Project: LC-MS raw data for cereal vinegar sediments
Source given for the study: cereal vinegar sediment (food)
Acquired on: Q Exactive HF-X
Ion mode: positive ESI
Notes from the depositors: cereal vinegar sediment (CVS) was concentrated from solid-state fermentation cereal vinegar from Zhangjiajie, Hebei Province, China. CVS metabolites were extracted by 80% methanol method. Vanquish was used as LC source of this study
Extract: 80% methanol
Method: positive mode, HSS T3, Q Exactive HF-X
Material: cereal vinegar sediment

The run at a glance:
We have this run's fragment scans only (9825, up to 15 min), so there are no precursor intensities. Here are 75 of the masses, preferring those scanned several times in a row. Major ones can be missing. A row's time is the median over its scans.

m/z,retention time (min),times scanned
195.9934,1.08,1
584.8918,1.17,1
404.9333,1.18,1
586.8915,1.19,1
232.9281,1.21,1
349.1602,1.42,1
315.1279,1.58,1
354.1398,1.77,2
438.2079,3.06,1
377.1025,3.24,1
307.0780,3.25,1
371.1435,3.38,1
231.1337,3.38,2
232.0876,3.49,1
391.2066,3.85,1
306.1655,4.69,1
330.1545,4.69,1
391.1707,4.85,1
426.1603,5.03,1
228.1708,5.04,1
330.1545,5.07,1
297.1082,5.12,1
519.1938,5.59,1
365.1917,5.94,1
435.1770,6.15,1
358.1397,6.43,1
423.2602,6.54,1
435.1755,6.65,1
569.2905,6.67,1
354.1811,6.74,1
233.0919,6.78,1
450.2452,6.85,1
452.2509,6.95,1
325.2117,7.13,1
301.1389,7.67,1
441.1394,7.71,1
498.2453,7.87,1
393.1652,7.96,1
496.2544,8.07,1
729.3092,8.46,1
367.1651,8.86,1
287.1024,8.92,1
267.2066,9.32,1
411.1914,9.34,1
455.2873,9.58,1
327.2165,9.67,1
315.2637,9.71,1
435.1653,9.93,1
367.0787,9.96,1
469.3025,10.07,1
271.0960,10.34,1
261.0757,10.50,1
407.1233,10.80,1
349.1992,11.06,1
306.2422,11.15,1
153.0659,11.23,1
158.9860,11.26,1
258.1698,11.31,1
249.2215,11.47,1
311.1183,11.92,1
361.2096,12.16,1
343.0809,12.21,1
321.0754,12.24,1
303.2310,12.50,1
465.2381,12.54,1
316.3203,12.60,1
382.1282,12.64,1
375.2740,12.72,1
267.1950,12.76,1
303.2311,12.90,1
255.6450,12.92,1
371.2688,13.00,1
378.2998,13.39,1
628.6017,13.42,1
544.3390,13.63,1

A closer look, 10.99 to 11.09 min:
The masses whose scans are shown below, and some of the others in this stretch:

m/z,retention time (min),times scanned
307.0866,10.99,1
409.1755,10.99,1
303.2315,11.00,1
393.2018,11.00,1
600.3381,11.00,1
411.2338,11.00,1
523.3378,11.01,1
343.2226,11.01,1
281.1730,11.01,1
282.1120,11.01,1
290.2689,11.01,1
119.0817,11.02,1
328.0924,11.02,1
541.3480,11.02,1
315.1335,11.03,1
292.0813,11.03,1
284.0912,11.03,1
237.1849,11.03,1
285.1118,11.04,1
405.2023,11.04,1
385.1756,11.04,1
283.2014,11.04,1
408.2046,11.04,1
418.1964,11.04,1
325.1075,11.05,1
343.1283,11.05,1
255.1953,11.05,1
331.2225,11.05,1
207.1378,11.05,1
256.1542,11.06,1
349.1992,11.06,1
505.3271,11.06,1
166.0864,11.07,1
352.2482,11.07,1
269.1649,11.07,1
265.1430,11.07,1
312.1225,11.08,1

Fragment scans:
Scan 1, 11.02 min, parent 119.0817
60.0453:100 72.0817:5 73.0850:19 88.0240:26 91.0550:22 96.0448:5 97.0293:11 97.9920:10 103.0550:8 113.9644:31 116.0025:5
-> Ion formula probably C4H11N2O2+. Another ion of the same compound would help confirm this.

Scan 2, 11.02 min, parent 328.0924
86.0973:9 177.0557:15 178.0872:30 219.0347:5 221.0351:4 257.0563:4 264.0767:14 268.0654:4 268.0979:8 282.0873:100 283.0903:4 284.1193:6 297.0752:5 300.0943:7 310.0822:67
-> Losses from the precursor: CH2O2 to 282.0873, CH2O2 + H2O to 264.0767. Fragments with one fitting formula: 86.0973 C5H12N+.

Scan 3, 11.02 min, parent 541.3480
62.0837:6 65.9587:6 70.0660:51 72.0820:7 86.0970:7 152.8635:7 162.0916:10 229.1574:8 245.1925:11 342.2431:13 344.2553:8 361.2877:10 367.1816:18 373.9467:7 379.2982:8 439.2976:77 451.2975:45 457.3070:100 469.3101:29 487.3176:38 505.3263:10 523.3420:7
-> Ion formula probably C28H49N2O8+.
Peaks: 70.0660 C4H8N+ | 72.0820 C4H10N+ | 86.0970 C5H12N+ | 162.0916 C10H12NO+ | 361.2877 C22H37N2O2+ | 379.2982 C22H39N2O3+ | 439.2976 C27H39N2O3+ | 451.2975 C28H39N2O3+ | 457.3070 C27H41N2O4+ | 469.3101 C28H41N2O4+ | 487.3176 C28H43N2O5+ | 523.3420 C28H47N2O7+

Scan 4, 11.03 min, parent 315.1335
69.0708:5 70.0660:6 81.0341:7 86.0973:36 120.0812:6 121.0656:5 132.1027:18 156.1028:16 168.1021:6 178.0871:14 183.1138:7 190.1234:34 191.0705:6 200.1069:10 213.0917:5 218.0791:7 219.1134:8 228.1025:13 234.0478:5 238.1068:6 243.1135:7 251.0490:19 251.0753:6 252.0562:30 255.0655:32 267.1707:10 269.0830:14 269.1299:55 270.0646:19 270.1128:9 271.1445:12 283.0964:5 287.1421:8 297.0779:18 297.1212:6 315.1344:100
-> Probably not a sample metabolite as such: calcium adduct ion, CaC11H23N4O4+.

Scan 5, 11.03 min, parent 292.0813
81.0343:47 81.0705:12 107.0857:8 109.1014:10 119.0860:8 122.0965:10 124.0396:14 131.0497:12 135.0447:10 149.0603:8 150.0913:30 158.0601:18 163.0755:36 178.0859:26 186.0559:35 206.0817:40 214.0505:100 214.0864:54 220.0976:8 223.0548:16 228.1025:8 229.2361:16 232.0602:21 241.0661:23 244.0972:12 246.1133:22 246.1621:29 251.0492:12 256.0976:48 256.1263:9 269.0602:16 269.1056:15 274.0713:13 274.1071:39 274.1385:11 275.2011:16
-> Likely formula C14H13NO6 ([M+H]+, ion C14H14NO6+).
Peaks: 81.0343 C5H5O+ | 81.0705 C6H9+ | 107.0857 C8H11+ | 119.0860 C9H11+ | 124.0396 C6H6NO2+ | 131.0497 C9H7O+ | 135.0447 C8H7O2+ | 149.0603 C9H9O2+ | 158.0601 C10H8NO+ | 163.0755 C10H11O2+ | 186.0559 C11H8NO2+ | 206.0817 C11H12NO3+ | 214.0505 C12H8NO3+ | 214.0864 C13H12NO2+ | 220.0976 C12H14NO3+ | 274.0713 C14H12NO5+

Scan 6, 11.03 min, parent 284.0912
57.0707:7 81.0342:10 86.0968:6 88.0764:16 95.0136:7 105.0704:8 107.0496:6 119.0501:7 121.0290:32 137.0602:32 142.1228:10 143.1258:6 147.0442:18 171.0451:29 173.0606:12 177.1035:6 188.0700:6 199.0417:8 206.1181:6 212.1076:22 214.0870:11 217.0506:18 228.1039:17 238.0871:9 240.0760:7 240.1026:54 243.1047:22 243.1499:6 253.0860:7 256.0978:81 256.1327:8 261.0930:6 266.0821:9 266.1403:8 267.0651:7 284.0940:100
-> Ion formula probably C16H14NO4+. A better scan would help confirm this.
Peaks: 81.0342 C5H5O+ | 95.0136 C5H3O2+ | 105.0704 C8H9+ | 107.0496 C7H7O+ | 119.0501 C8H7O+ | 121.0290 C7H5O2+ | 137.0602 C8H9O2+ | 147.0442 C9H7O2+ | 171.0451 C11H7O2+ | 173.0606 C11H9O2+ | 212.1076 C14H14NO+ | 214.0870 C13H12NO2+ | 217.0506 C12H9O4+ | 228.1039 C14H14NO2+ | 238.0871 C15H12NO2+ | 240.1026 C15H14NO2+ | 256.0978 C15H14NO3+ | 266.0821 C16H12NO3+ | 284.0940 C16H14NO4+ (precursor)

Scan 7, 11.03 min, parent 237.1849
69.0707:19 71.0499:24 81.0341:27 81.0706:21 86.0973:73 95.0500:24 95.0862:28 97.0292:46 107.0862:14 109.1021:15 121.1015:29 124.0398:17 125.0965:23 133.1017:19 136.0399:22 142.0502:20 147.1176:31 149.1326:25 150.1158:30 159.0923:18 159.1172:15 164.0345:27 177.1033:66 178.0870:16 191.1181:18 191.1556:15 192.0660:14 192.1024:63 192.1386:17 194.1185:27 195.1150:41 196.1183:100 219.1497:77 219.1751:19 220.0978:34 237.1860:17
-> Losses from the precursor: H2O to 219.1751. Fragments with one fitting formula: 149.1326 C11H17+, 147.1176 C11H15+, 133.1017 C10H13+, 125.0965 C8H13O+, 121.1015 C9H13+, 109.1021 C8H13+, 107.0862 C8H11+, 97.0292 C5H5O2+, 95.0862 C7H11+, 95.0500 C6H7O+, 86.0973 C5H12N+, 81.0706 C6H9+, 81.0341 C5H5O+, 71.0499 C4H7O+, 69.0707 C5H9+. Commonly read as 86.0973 (leucine or isoleucine immonium), though other structures fit.

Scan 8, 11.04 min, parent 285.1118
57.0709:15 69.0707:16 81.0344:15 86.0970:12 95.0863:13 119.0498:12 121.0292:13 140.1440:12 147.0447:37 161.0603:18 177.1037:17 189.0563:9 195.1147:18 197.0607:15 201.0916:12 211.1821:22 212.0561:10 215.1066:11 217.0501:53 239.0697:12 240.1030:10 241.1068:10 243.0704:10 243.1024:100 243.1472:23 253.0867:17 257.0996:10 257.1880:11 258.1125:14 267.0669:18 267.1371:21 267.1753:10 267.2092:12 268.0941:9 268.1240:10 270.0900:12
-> Losses from the precursor: CH4O to 253.0867, C2H2O to 243.1024, C5H8 to 217.0501. Fragments with one fitting formula: 140.1440 C9H18N+, 95.0863 C7H11+, 86.0970 C5H12N+, 81.0344 C5H5O+, 69.0707 C5H9+.

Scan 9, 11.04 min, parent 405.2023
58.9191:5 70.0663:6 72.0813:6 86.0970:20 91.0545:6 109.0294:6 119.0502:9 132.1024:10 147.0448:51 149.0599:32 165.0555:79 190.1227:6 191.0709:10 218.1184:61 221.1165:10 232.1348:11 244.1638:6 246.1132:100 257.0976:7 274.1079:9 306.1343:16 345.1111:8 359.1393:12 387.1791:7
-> Likely formula C21H28N2O6 ([M+H]+, ion C21H29N2O6+).
Peaks: 70.0663 C4H8N+ | 72.0813 C4H10N+ | 86.0970 C5H12N+ | 91.0545 C7H7+ | 109.0294 C6H5O2+ | 119.0502 C8H7O+ | 132.1024 C6H14NO2+ | 147.0448 C9H7O2+ | 149.0599 C9H9O2+ | 165.0555 C9H9O3+ | 190.1227 C12H16NO+ | 191.0709 C11H11O3+ | 218.1184 C13H16NO2+ | 232.1348 C14H18NO2+ | 246.1132 C14H16NO3+ | 257.0976 C19H13O+ | 274.1079 C15H16NO4+ | 306.1343 C16H20NO5+ | 359.1393 C19H21NO6+•

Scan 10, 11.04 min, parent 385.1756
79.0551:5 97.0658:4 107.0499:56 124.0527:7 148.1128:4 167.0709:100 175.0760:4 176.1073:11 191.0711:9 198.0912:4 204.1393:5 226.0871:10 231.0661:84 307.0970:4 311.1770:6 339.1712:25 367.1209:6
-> Ion formula probably C21H25N2O5+.
Peaks: 79.0551 C6H7+ | 97.0658 C6H9O+ | 107.0499 C7H7O+ | 148.1128 C10H14N+ | 167.0709 C9H11O3+ | 175.0760 C11H11O2+ | 176.1073 C11H14NO+ | 191.0711 C11H11O3+ | 198.0912 C13H12NO+ | 204.1393 C13H18NO+ | 226.0871 C14H12NO2+ | 231.0661 C13H11O4+ | 307.0970 C19H15O4+ | 311.1770 C19H23N2O2+ | 339.1712 C20H23N2O3+

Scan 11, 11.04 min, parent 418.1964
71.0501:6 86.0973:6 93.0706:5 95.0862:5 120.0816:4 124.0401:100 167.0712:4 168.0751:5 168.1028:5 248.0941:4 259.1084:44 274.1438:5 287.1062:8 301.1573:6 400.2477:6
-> Fragments with one fitting formula: 124.0401 C6H6NO2+, 86.0973 C5H12N+.

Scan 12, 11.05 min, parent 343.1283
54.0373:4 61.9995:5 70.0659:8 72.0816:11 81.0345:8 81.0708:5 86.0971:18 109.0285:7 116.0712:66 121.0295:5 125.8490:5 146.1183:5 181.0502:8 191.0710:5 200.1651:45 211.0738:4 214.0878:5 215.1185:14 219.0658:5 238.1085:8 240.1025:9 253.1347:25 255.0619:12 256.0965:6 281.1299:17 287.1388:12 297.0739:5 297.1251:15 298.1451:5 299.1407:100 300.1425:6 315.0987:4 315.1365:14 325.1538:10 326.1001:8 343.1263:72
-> Losses from the precursor: CO2 to 299.1407, CH2O2 to 297.1251. Fragments with one fitting formula: 146.1183 C7H16NO2+, 116.0712 C5H10NO2+, 86.0971 C5H12N+, 81.0708 C6H9+, 81.0345 C5H5O+, 72.0816 C4H10N+, 70.0659 C4H8N+. Commonly read as 86.0971 (leucine or isoleucine immonium), though other structures fit.

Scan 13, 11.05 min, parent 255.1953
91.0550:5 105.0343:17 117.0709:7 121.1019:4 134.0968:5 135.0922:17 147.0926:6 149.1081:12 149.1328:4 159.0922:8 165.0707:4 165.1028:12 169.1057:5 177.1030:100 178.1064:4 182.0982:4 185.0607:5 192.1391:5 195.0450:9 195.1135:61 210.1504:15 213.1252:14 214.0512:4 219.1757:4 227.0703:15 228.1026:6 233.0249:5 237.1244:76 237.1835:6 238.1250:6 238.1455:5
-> Composition C15H27O3+; not identified further. Another ion of the same compound would help confirm this. Much of the strong signal is not assigned to this ion.

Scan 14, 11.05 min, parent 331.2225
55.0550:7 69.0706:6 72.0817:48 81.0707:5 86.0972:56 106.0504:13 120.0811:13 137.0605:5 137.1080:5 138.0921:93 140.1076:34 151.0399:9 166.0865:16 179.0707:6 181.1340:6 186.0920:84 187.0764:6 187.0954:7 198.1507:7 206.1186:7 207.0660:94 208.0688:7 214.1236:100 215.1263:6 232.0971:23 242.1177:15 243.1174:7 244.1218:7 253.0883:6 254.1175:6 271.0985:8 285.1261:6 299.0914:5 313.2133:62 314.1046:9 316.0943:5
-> Ion formula probably C16H31N2O5+.
Peaks: 55.0550 C4H7+ | 69.0706 C5H9+ | 72.0817 C4H10N+ | 81.0707 C6H9+ | 86.0972 C5H12N+ | 106.0504 C3H8NO3+ | 120.0811 C8H10N+ | 137.0605 C8H9O2+ | 137.1080 C8H13N2+ | 138.0921 C8H12NO+ | 140.1076 C8H14NO+ | 151.0399 C8H7O3+ | 166.0865 C9H12NO2+ | 179.0707 C10H11O3+ | 181.1340 C10H17N2O+ | 198.1507 C11H20NO2+ | 214.1236 C14H16NO+ | 313.2133 C16H29N2O4+

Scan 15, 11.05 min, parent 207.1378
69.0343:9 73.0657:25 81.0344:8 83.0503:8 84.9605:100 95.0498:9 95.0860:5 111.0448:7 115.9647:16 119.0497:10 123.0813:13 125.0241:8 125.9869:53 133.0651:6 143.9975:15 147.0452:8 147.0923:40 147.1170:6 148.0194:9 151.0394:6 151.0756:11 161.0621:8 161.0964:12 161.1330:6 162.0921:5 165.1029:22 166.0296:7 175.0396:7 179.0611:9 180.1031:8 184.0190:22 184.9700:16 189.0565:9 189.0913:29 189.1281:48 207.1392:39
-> Ion formula probably C13H19O2+. Much of the strong signal is not assigned to this ion.

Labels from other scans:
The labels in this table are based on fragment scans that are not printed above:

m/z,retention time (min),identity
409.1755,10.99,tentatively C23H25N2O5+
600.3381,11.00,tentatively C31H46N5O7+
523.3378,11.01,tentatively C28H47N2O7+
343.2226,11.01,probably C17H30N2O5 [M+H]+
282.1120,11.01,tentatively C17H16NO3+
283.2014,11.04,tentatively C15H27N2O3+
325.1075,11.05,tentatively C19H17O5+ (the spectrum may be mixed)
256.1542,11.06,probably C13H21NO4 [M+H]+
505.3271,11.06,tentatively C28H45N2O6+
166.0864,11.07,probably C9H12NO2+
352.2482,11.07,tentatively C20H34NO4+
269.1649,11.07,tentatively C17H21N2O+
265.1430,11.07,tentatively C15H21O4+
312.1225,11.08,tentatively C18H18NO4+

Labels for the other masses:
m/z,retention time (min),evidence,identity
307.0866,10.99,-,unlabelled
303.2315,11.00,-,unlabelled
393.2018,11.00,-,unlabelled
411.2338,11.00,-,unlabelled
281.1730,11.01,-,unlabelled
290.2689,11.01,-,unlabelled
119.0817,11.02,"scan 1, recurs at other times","tentatively C4H11N2O2+ (perhaps background, or a peak's tail)"
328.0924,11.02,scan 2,unlabelled
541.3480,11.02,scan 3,tentatively C28H49N2O8+
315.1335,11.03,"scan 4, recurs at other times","probably a calcium adduct ion (perhaps background, or a peak's tail)"
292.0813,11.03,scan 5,probably C14H13NO6 [M+H]+
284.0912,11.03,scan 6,tentatively C16H14NO4+
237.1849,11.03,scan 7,unlabelled
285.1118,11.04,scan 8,unlabelled
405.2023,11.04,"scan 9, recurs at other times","probably C21H28N2O6 [M+H]+ (perhaps background, or a peak's tail)"
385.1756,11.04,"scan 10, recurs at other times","tentatively C21H25N2O5+ (perhaps background, or a peak's tail)"
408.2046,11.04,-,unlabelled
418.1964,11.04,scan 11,unlabelled
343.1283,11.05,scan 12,unlabelled
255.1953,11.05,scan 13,probably C15H27O3+ (the spectrum may be mixed)
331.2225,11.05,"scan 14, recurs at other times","tentatively C16H31N2O5+ (perhaps background, or a peak's tail)"
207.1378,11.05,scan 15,tentatively C13H19O2+ (the spectrum may be mixed)
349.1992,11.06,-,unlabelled